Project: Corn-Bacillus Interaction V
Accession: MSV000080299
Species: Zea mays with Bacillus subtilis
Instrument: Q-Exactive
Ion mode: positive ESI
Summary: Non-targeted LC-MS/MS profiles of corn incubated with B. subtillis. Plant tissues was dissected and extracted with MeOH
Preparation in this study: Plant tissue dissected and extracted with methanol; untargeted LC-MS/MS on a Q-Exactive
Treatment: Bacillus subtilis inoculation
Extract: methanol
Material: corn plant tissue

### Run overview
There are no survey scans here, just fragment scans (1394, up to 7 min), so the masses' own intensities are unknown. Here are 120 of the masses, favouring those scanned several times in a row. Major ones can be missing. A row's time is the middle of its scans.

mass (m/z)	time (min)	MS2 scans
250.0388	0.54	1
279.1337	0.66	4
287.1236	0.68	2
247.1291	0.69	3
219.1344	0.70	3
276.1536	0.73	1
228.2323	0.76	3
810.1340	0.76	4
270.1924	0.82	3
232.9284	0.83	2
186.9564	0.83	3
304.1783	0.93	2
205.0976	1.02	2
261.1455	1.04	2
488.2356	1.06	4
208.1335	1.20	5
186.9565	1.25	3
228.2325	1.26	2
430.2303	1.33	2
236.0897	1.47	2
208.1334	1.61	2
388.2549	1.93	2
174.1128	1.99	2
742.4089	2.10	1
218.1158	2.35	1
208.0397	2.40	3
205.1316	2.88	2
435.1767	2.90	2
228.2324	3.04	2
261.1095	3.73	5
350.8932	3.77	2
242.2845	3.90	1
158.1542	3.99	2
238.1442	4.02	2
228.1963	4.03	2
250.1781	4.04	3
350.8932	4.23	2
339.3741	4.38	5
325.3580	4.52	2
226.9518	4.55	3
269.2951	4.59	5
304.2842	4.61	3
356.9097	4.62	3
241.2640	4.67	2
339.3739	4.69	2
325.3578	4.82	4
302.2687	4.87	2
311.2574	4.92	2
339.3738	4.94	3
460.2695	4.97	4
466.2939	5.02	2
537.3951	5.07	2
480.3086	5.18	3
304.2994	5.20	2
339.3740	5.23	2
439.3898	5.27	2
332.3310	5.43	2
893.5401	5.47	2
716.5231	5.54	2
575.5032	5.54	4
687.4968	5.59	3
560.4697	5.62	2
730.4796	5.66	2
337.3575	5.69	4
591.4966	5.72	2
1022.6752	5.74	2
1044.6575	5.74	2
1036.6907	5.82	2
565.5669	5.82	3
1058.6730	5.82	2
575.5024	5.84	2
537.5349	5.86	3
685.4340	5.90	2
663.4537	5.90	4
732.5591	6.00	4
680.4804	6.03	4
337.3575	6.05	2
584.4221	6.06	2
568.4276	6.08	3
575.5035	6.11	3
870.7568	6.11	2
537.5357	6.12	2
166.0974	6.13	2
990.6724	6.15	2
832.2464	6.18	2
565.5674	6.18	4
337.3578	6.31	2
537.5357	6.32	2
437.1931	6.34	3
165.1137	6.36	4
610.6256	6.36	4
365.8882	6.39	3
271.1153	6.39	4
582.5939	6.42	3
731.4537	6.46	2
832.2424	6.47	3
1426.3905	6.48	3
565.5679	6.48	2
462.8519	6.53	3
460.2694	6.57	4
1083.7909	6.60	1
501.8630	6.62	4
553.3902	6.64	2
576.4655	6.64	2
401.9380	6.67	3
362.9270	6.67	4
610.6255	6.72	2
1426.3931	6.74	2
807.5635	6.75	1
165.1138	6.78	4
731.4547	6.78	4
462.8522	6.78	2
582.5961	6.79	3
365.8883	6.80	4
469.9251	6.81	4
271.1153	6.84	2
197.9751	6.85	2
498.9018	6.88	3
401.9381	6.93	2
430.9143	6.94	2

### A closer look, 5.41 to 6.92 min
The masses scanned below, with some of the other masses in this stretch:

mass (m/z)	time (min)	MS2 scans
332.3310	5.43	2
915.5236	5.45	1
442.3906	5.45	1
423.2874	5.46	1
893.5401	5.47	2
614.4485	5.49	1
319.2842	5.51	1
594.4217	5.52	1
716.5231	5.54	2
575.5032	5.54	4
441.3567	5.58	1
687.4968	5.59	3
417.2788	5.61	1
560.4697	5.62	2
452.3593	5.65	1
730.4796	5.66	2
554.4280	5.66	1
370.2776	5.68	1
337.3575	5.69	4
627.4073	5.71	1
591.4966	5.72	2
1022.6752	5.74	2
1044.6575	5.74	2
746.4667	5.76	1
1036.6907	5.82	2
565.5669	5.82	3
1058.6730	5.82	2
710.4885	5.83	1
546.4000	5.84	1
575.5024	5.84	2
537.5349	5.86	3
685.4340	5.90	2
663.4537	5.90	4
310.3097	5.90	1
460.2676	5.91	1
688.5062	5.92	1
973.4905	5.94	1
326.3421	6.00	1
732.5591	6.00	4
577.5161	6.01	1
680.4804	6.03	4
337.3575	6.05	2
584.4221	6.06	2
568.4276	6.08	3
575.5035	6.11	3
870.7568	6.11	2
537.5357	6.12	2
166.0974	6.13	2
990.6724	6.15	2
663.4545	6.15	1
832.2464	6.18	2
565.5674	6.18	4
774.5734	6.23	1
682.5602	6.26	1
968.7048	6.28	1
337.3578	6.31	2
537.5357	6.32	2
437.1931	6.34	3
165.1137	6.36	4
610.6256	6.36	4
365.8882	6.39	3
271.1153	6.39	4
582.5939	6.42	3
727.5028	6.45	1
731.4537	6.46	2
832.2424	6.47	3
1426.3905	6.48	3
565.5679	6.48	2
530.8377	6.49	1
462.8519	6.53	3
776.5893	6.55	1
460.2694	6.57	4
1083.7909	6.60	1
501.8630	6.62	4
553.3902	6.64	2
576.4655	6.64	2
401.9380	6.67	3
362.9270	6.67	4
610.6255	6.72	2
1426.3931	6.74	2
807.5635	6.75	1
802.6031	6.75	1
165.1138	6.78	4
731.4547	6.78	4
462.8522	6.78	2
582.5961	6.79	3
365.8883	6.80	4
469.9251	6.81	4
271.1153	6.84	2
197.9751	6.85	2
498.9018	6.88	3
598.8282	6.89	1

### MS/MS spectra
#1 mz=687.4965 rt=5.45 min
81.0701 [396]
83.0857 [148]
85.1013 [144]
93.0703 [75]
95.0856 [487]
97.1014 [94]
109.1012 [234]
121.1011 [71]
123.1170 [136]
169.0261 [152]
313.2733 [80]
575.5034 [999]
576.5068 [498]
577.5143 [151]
Ion C38H72O8P+, likely [M+H]+ of C38H71O8P; structure open.
Annotated peaks: 81.0701 C6H9+; 83.0857 C6H11+; 85.1013 C6H13+; 93.0703 C7H9+; 95.0856 C7H11+; 97.1014 C7H13+; 109.1012 C8H13+; 121.1011 C9H13+; 123.1170 C9H15+; 169.0261 C4H10O5P+; 313.2733 C19H37O3+; 575.5034 C37H67O4+ (CH5O4P lost)

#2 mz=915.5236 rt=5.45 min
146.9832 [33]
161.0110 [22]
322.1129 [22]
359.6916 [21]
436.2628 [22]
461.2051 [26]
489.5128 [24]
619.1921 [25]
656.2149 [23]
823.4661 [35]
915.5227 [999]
Ion formula C52H76NaO12+; adduct and structure open. Another ion of the same compound would help confirm this.

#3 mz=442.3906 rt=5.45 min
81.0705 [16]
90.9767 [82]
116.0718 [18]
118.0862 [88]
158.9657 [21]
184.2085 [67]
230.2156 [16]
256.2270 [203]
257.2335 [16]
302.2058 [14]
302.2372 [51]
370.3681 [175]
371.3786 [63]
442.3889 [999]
By mass alone: 118.0862 C5H12NO2+, 81.0705 C6H9+. Candidate ion formulas, none certain: C26H52NO4+, score 0.31. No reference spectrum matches.

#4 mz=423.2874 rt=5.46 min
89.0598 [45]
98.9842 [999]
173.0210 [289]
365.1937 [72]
Ion C21H44O6P+, likely [M+H]+ of C21H43O6P; structure open.
Annotated peaks: 98.9842 H4O4P+; 173.0210 C3H10O6P+

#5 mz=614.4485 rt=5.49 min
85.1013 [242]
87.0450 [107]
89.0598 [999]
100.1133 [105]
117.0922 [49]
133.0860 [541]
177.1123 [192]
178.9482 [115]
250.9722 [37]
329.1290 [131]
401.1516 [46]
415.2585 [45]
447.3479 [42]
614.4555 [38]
Best ion formula, uncertain: C30H64NO11+. This spectrum alone may not be enough to confirm it.
Ranked candidates for C30H60O11 [M+NH4]+: CCCCCCCCCCCCOCCOCCOCCOCCOCCOCCOCCOCCOCC(=O)O 0.51; other 0.49
Annotated peaks: 85.1013 C6H13+; 87.0450 C4H7O2+; 89.0598 C4H9O2+; 133.0860 C6H13O3+; 177.1123 C8H17O4+

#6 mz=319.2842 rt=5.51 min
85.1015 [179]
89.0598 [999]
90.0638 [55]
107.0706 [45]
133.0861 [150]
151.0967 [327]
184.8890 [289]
[M+H]+ of C18H38O4. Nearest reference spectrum Triethylene Glycol Monododecyl Ether, CCCCCCCCCCCCOCCOCCOCCO; the fit is partial, so an isomer is as likely. Chain isomers are possible.
Annotated peaks: 85.1015 C6H13+; 107.0706 C4H11O3+; 151.0967 C6H15O4+ (C12H24 lost)

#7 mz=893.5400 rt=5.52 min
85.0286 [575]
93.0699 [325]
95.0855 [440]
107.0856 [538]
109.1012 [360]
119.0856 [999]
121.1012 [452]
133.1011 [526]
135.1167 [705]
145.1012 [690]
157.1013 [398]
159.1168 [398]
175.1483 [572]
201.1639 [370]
Best ion formula, uncertain: C52H77O12+.
Annotated peaks: 85.0286 C4H5O2+; 93.0699 C7H9+; 95.0855 C7H11+; 107.0856 C8H11+; 109.1012 C8H13+; 119.0856 C9H11+; 121.1012 C9H13+; 133.1011 C10H13+; 135.1167 C10H15+; 145.1012 C11H13+; 157.1013 C12H13+; 159.1168 C12H15+; 175.1483 C13H19+; 201.1639 C15H21+

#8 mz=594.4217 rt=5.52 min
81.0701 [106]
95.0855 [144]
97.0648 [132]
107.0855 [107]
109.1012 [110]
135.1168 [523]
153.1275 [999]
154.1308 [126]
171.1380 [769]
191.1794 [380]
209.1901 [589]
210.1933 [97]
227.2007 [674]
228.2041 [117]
Ion C30H60NO10+, likely [M+NH4]+ of C30H56O10; structure open.
Ranked candidates for C30H56O10 [M+NH4]+: CCCCCCCCCCCC(CC(=O)OC(CCCCCCC)CC(=O)O)OC1OC(CO)C(O)C(O)C1O 0.14; CCCCCCCCCCCC(CC(=O)O)OC(=O)CC(CCCCCCC)OC1OC(CO)C(O)C(O)C1O (in silico) 0.06; CCCCCCCCCCCC(O)CC(=O)OC(CCCCCCC)CC(=O)OC1OC(CO)C(O)C(O)C1O 0.04; other 0.76
Annotated peaks: 81.0701 C6H9+; 95.0855 C7H11+; 97.0648 C6H9O+; 107.0855 C8H11+; 109.1012 C8H13+; 135.1168 C10H15+; 153.1275 C10H17O+; 171.1380 C10H19O2+; 191.1794 C14H23+; 209.1901 C14H25O+; 227.2007 C14H27O2+

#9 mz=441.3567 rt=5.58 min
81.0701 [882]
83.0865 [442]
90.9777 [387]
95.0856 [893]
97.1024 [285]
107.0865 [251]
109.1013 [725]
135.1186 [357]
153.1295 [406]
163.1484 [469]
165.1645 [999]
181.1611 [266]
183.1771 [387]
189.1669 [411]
By mass alone: 165.1645 C12H21+, 163.1484 C12H19+, 109.1013 C8H13+, 95.0856 C7H11+, 81.0701 C6H9+. Candidate ion formulas, none certain: C26H49O5+, score 0.34. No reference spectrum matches.

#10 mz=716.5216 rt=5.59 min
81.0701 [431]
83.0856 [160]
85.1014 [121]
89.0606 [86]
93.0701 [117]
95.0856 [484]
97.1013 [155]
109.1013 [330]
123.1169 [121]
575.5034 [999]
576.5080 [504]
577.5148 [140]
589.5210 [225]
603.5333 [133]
PE 34:2, C39H74NO8P, [M+H]+; phosphatidylethanolamine by its class-specific fragments.
Annotated peaks: 81.0701 C6H9+; 83.0856 C6H11+; 85.1014 C6H13+; 93.0701 C7H9+; 95.0856 C7H11+; 97.1013 C7H13+; 109.1013 C8H13+; 123.1169 C9H15+; 575.5034 C37H67O4+ (C2H8NO4P lost); 589.5210 C38H69O4+ (CH6NO4P lost)

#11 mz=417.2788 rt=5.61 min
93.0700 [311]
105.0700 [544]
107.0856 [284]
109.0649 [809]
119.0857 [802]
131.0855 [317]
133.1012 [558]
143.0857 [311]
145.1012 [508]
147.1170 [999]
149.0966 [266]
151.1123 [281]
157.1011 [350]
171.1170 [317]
By mass alone: 171.1170 C13H15+, 157.1011 C12H13+, 151.1123 C10H15O+, 149.0966 C10H13O+, 147.1170 C11H15+, 145.1012 C11H13+, 143.0857 C11H11+, 133.1012 C10H13+, 131.0855 C10H11+, 119.0857 C9H11+, 109.0649 C7H9O+, 107.0856 C8H11+, 105.0700 C8H9+, 93.0700 C7H9+. Candidate ion formulas, none certain: C21H41N2O4S+, score 0.48. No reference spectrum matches.

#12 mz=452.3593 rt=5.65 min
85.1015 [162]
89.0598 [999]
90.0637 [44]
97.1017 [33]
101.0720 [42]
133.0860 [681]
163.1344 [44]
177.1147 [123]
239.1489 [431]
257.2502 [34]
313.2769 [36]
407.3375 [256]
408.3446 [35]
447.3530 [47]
Ion C23H50NO7+, likely [M+NH4]+ of C23H46O7; structure open.
Ranked candidates for C23H46O7 [M+NH4]+: C=CCCCCCCCCCOCCOCCOCCOCCOCCOCCO 0.08; CCCCCCCCCCCCOCCOCCOCCOCCOCCOC=O (in silico) 0.08; other 0.84
Annotated peaks: 85.1015 C6H13+; 89.0598 C4H9O2+; 133.0860 C6H13O3+; 177.1147 C11H15NO+•; 239.1489 C10H23O6+; 407.3375 C22H47O6+ (CH3NO lost)

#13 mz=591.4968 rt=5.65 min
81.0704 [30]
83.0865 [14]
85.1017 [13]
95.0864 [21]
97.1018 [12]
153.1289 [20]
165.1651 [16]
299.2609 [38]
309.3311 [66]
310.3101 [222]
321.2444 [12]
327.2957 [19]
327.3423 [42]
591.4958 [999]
Best ion formula, uncertain: C35H68NaO5+. This spectrum alone may not be enough to confirm it.

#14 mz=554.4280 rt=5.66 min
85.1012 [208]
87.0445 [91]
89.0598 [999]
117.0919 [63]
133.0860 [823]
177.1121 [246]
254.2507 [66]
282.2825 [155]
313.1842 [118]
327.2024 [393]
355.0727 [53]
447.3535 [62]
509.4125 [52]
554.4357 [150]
Ion C28H60NO9+, likely [M+NH4]+ of C28H56O9; structure open.
Ranked candidates for C28H56O9 [M+NH4]+: CCCCCCCCCCCCCOCCOCCOCCOCCOCCOCCOCCOC=O (in silico) 0.14; other 0.86
Annotated peaks: 85.1012 C6H13+; 87.0445 C4H7O2+; 89.0598 C4H9O2+; 117.0919 C6H13O2+; 133.0860 C6H13O3+; 177.1121 C8H17O4+; 327.2024 C14H31O8+

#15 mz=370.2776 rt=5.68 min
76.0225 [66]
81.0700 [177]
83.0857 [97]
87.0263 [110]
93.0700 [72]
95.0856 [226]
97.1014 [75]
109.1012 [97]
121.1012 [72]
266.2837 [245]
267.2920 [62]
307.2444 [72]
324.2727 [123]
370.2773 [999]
Best ion formula, uncertain: C21H40NO2S+.
Ranked candidates for C21H39NO2S [M+H]+: CCCCCCCCC=CCCCCCCCC1NC(C(=O)O)CS1 (in silico) 0.21; other 0.79
Annotated peaks: 76.0225 C2H6NS+; 81.0700 C6H9+; 83.0857 C6H11+; 87.0263 C4H7S+; 93.0700 C7H9+; 95.0856 C7H11+; 97.1014 C7H13+; 109.1012 C8H13+; 121.1012 C9H13+; 266.2837 C18H36N+ (C3H4O2S lost); 307.2444 C20H35S+ (CH5NO2 lost); 324.2727 C20H38NS+ (CH2O2 lost); 370.2773 C21H40NO2S+ (precursor)

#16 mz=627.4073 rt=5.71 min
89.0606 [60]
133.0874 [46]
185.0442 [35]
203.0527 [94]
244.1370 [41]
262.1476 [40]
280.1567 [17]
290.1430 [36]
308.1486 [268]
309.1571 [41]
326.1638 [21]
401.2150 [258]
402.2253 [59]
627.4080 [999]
Ion C32H60NaO10+, likely [M+Na]+ of C32H60O10; structure open. Another ion of the same compound would help confirm this.
Annotated peaks: 89.0606 C4H9O2+; 185.0442 C8H9O5+; 203.0527 C6H12NaO6+; 401.2150 C18H34NaO8+; 402.2253 C20H34O8+•; 627.4080 C32H60NaO10+ (precursor)

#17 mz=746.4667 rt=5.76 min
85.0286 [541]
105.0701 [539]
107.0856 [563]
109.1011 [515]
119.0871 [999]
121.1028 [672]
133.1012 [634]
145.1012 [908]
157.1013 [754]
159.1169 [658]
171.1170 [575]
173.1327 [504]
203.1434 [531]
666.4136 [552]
By mass alone: 173.1327 C13H17+, 171.1170 C13H15+, 159.1169 C12H15+, 157.1013 C12H13+, 145.1012 C11H13+, 133.1012 C10H13+, 109.1011 C8H13+, 107.0856 C8H11+, 105.0701 C8H9+, 85.0286 C4H5O2+. No confident formula. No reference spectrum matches.

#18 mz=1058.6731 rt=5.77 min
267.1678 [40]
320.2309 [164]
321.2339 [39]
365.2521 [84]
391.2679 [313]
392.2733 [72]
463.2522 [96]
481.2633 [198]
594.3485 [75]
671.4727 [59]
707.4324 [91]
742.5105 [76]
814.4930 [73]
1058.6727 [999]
Ion C53H93N7NaO13+, likely [M+Na]+ of C53H93N7O13; structure open. Likely class: Peptidomimetics.
Ranked candidates for C53H93N7O13 [M+Na]+: Surfactin C, CC(C)CCCCCCCCCC1CC(O)=NC(CCC(=O)O)C(O)=NC(CC(C)C)C(O)=NC(CC(C)C)C(O)=NC(C(C)C)C(O)=NC(CC(=O)O)C(O)=NC(CC(C)C)C(O)=NC(CC(C)C)C(=O)O1 0.18; CC(C)CCCCCCCCCCC1OC(=O)C(CC(C)C)NC(=O)C(CC(C)C)NC(=O)C(CC(=O)O)NC(=O)C(C(C)C)NC(=O)C(CC(C)C)NC(=O)C(CC(C)C)NC(=O)C(CCC(=O)O)NC1=O 0.10; CCCCCCCCCCCCC1CC(=O)NC(CCC(=O)O)C(=O)NC(CC(C)C)C(=O)NC(CC(C)C)C(=O)NC(C(C)C)C(=O)NC(CC(=O)O)C(=O)NC(CC(C)C)C(=O)NC(CC(C)C)C(=O)O1 0.07; CCC(C)CCCCCCCCC1CC(O)=NC(CCC(=O)O)C(O)=NC(CC(C)C)C(O)=NC(CC(C)C)C(O)=NC(C(C)C)C(O)=NC(CC(=O)O)C(O)=NC(CC(C)C)C(O)=NC(CC(C)C)C(=O)O1 0.06; CCC(C)CCCCCCCCC1CC(=O)NC(CCC(=O)O)C(=O)NC(CC(C)C)C(=O)NC(CC(C)C)C(=O)NC(C(C)C)C(=O)NC(CC(=O)O)C(=O)NC(CC(C)C)C(=O)NC(C(C)CC)C(=O)O1 0.05; other 0.54

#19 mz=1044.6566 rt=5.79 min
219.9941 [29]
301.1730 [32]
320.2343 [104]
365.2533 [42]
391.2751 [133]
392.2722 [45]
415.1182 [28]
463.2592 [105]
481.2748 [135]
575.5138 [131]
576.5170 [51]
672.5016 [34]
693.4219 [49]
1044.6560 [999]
Ion C52H91N7NaO13+, likely [M+Na]+ of C52H91N7O13; structure open. Likely class: Peptidomimetics.
Ranked candidates for C52H91N7O13 [M+Na]+: Surfactin B, CC(C)CCCCCCCCC1CC(=O)NC(CCC(=O)O)C(=O)NC(CC(C)C)C(=O)NC(CC(C)C)C(=O)NC(C(C)C)C(=O)NC(CC(=O)O)C(=O)NC(CC(C)C)C(=O)NC(CC(C)C)C(=O)O1 0.13; Surfactin, CCCCCCCCCCCC1CC(=O)NC(CCC(=O)O)C(=O)NC(CC(C)C)C(=O)NC(CC(C)C)C(=O)NC(C(C)C)C(=O)NC(CC(=O)O)C(=O)NC(CC(C)C)C(=O)NC(CC(C)C)C(=O)O1 0.09; CC(C)CCCCCCCCCC1CC(=O)NC(CCC(=O)O)C(=O)NC(CC(C)C)C(=O)NC(CC(C)C)C(=O)NC(C(C)C)C(=O)NC(CC(=O)O)C(=O)NC(CC(C)C)C(=O)NC(C(C)C)C(=O)O1 0.08; CCC(C)C1NC(=O)C(CC(C)C)NC(=O)C(CC(=O)O)NC(=O)C(C(C)C)NC(=O)C(CC(C)C)NC(=O)C(CC(C)C)NC(=O)C(CCC(=O)O)NC(=O)CC(CCCCCCCCC(C)C)OC1=O 0.04; CCC(C)CCCCCCCCC1CC(=O)NC(CCC(=O)O)C(=O)NC(CC(C)C)C(=O)NC(CC(C)C)C(=O)NC(C(C)C)C(=O)NC(CC(=O)O)C(=O)NC(CC(C)C)C(=O)NC(C(C)C)C(=O)O1 0.03; other 0.63
Annotated peaks: 391.2751 C26H35N2O+; 392.2722 C27H36O2+•; 1044.6560 C52H91N7NaO13+ (precursor)

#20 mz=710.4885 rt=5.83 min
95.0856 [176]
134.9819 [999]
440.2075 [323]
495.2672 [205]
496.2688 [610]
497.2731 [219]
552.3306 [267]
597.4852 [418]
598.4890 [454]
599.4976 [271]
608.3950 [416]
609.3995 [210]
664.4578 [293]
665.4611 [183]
By mass alone: 95.0856 C7H11+. No confident formula. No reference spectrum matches.

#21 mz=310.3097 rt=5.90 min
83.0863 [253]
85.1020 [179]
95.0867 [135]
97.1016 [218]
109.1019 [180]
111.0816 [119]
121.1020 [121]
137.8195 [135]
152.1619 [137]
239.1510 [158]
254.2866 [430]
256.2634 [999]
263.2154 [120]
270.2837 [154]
By mass alone: 109.1019 C8H13+, 97.1016 C7H13+, 85.1020 C6H13+, 83.0863 C6H11+. No confident formula. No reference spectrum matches.

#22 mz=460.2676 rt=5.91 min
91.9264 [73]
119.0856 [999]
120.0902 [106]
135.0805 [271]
By mass alone: 135.0805 C9H11O+, 119.0856 C9H11+. No confident formula. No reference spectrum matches.

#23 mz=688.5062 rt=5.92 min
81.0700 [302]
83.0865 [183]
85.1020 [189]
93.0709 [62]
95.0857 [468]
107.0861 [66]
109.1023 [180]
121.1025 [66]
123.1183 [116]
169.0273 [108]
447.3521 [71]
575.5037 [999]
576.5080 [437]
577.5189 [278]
By mass alone: 107.0861 C8H11+, 95.0857 C7H11+, 85.1020 C6H13+, 81.0700 C6H9+. No confident formula. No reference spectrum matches.

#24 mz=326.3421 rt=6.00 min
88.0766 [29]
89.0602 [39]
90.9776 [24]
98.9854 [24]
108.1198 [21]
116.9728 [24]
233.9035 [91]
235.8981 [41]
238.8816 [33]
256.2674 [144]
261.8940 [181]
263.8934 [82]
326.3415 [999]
Best ion formula, uncertain: C21H44NO+.

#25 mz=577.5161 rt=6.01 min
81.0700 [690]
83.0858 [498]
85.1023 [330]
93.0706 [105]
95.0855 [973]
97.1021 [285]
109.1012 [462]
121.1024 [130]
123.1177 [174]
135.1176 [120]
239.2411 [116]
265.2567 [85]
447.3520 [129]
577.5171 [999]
By mass alone: 135.1176 C10H15+, 123.1177 C9H15+, 109.1012 C8H13+, 95.0855 C7H11+, 93.0706 C7H9+, 83.0858 C6H11+, 81.0700 C6H9+. Candidate ion formulas, none certain: C32H69N2O6+, score 0.15. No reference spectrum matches.

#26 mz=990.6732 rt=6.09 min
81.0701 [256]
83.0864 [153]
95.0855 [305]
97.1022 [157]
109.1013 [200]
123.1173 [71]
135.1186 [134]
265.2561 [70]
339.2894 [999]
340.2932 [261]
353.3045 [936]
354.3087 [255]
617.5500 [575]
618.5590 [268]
By mass alone: 123.1173 C9H15+, 109.1013 C8H13+, 95.0855 C7H11+, 83.0864 C6H11+, 81.0701 C6H9+. No confident formula. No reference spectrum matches.

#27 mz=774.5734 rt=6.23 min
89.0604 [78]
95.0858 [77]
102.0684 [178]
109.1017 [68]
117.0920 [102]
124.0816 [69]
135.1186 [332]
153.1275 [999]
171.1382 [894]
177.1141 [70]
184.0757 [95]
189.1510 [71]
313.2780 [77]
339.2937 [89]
Best ion formula, uncertain: C42H80NO11+.
Annotated peaks: 95.0858 C7H11+; 109.1017 C8H13+; 117.0920 C6H13O2+; 153.1275 C10H17O+; 171.1382 C10H19O2+; 184.0757 C12H10NO+

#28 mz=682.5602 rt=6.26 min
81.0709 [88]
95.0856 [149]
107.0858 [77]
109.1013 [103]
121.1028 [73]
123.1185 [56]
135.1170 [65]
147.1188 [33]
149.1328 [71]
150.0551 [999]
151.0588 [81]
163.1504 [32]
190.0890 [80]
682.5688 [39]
By mass alone: 149.1328 C11H17+, 135.1170 C10H15+, 109.1013 C8H13+, 107.0858 C8H11+, 95.0856 C7H11+. No confident formula. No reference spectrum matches.

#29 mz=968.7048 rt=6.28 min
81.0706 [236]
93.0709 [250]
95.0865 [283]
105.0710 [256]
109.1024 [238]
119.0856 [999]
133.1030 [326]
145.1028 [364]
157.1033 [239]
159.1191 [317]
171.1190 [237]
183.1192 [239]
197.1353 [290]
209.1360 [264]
By mass alone: 119.0856 C9H11+, 81.0706 C6H9+. No confident formula. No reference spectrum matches.

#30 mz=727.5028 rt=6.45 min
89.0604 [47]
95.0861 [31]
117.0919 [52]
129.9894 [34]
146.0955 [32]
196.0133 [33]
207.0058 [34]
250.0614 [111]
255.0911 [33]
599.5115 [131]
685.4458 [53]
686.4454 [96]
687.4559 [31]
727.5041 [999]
By mass alone: 117.0919 C6H13O2+, 95.0861 C7H11+, 89.0604 C4H9O2+. Possible markers: 89.0604 (polyethylene glycol unit). No confident formula. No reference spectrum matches.

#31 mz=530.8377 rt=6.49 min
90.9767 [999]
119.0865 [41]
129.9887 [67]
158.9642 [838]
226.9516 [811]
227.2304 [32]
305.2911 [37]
Likely salt cluster ion: C5H9O12Cl2Na7K+.

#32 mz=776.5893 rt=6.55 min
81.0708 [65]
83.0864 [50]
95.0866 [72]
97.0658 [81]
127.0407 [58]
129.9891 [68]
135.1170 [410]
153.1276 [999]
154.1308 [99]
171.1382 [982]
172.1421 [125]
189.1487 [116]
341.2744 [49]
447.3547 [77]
By mass alone: 171.1382 C10H19O2+, 153.1276 C10H17O+, 135.1170 C10H15+. No confident formula. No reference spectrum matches.

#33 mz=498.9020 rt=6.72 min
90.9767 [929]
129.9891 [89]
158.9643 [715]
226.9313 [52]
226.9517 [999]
Likely salt cluster ion.

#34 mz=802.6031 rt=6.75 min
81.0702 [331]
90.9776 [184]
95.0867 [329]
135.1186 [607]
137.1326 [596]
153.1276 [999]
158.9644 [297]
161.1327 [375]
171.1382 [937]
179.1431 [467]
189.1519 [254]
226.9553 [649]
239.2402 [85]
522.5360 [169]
By mass alone: 171.1382 C10H19O2+, 161.1327 C12H17+, 153.1276 C10H17O+, 137.1326 C10H17+, 81.0702 C6H9+. No confident formula. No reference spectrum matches.

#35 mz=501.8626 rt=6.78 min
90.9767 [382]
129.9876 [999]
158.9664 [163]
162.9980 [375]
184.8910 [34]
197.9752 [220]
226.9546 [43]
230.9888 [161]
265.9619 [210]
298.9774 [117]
Likely inorganic or metal-containing ion.

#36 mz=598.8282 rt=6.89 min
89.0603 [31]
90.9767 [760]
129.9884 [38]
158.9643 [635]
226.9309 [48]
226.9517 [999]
Likely inorganic or metal-containing ion.

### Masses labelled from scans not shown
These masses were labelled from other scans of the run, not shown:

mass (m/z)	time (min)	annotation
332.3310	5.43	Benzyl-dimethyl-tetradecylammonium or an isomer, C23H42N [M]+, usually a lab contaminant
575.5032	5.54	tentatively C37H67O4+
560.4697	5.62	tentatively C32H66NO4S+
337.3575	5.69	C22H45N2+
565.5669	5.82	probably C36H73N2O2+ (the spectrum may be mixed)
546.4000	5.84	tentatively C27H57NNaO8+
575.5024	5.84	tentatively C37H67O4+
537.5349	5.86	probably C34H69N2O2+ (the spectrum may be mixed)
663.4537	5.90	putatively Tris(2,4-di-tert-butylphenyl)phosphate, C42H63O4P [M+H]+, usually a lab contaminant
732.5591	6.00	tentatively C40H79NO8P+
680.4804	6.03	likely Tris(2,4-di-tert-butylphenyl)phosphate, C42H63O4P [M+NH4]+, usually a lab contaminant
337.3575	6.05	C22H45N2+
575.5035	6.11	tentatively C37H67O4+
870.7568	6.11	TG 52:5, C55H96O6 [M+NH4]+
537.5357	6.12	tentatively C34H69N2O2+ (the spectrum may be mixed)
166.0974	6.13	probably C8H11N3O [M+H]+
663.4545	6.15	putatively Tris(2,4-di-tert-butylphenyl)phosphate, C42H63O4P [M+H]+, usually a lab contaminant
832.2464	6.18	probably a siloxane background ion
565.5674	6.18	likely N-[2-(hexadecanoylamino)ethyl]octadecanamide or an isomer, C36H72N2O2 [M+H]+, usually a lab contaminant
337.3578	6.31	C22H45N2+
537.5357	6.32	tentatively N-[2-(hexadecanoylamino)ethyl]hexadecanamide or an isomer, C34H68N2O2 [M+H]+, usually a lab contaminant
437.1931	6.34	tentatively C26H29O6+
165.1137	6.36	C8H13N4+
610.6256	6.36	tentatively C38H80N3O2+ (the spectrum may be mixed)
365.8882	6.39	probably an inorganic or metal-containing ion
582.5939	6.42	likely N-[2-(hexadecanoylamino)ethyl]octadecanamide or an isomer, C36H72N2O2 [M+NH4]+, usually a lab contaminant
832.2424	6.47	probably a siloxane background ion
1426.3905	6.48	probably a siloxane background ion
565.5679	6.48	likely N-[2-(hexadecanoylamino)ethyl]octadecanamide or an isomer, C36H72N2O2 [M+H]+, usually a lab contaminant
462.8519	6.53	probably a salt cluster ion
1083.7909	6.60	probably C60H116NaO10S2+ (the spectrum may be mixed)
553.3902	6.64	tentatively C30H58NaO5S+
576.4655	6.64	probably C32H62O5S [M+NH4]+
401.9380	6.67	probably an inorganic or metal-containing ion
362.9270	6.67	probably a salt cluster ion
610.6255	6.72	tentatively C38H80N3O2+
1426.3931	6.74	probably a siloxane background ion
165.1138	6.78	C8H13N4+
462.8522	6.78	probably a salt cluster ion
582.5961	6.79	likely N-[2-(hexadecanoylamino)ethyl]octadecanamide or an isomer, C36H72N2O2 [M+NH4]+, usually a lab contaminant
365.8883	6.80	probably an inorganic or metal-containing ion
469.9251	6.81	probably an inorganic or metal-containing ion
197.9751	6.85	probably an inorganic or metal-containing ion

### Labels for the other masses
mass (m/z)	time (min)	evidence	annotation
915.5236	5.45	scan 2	probably C52H76NaO12+
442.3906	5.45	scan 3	unassigned
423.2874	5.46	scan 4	probably C21H43O6P [M+H]+
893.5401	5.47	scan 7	tentatively C52H77O12+
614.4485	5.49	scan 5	tentatively C30H64NO11+
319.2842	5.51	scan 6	tentatively Triethylene Glycol Monododecyl Ether or an isomer, C18H38O4 [M+H]+, usually a lab contaminant
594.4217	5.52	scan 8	probably C30H56O10 [M+NH4]+
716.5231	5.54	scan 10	PE 34:2, C39H74NO8P [M+H]+
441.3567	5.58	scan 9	unassigned
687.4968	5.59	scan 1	probably C38H71O8P [M+H]+
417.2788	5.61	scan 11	unassigned
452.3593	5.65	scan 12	probably C23H46O7 [M+NH4]+
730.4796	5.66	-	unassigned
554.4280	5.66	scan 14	probably C28H56O9 [M+NH4]+, in a PEG-type series, so probably a contaminant
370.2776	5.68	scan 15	tentatively C21H40NO2S+
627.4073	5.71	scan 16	probably C32H60O10 [M+Na]+
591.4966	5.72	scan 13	tentatively C35H68NaO5+
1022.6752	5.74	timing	probably [M+H]+ of the molecule that gives 1044.6575 (C52H91N7O13)
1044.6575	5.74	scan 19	probably C52H91N7O13 [M+Na]+
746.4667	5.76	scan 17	unassigned
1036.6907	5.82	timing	probably [M+H]+ of the molecule that gives 1058.6730 (C53H93N7O13)
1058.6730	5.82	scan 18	probably C53H93N7O13 [M+Na]+
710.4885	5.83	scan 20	unassigned
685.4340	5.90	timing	probably [M+Na]+ of the molecule that gives 663.4537 (putatively Tris(2,4-di-tert-butylphenyl)phosphate), usually a lab contaminant
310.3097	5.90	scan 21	unassigned
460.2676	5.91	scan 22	unassigned
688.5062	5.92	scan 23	unassigned
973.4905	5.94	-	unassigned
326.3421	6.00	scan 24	tentatively C21H44NO+
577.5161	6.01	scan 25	unassigned
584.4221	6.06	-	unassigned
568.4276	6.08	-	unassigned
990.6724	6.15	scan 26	unassigned
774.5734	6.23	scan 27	tentatively C42H80NO11+
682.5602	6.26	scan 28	unassigned
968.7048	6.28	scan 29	unassigned
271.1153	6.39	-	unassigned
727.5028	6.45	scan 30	unassigned
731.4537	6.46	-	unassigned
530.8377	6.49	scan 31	probably a salt cluster ion
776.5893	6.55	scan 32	unassigned
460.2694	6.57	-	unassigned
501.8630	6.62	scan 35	probably an inorganic or metal-containing ion
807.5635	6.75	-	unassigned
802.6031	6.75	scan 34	unassigned
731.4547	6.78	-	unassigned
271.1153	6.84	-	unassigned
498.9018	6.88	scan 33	probably a salt cluster ion
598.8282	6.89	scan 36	probably an inorganic or metal-containing ion

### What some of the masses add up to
- At 5.74 min, 2 masses probably come from one molecule, C52H91N7O13: 1044.6575 [M+Na]+ and 1022.6752 [M+H]+.
- At 5.82 min, 2 masses probably come from one molecule, C53H93N7O13: 1058.6730 [M+Na]+ and 1036.6907 [M+H]+.
- At 5.90 min, 2 masses probably come from one molecule, putatively Tris(2,4-di-tert-butylphenyl)phosphate (C42H63O4P), usually a lab contaminant: 663.4537 [M+H]+ and 685.4340 [M+Na]+.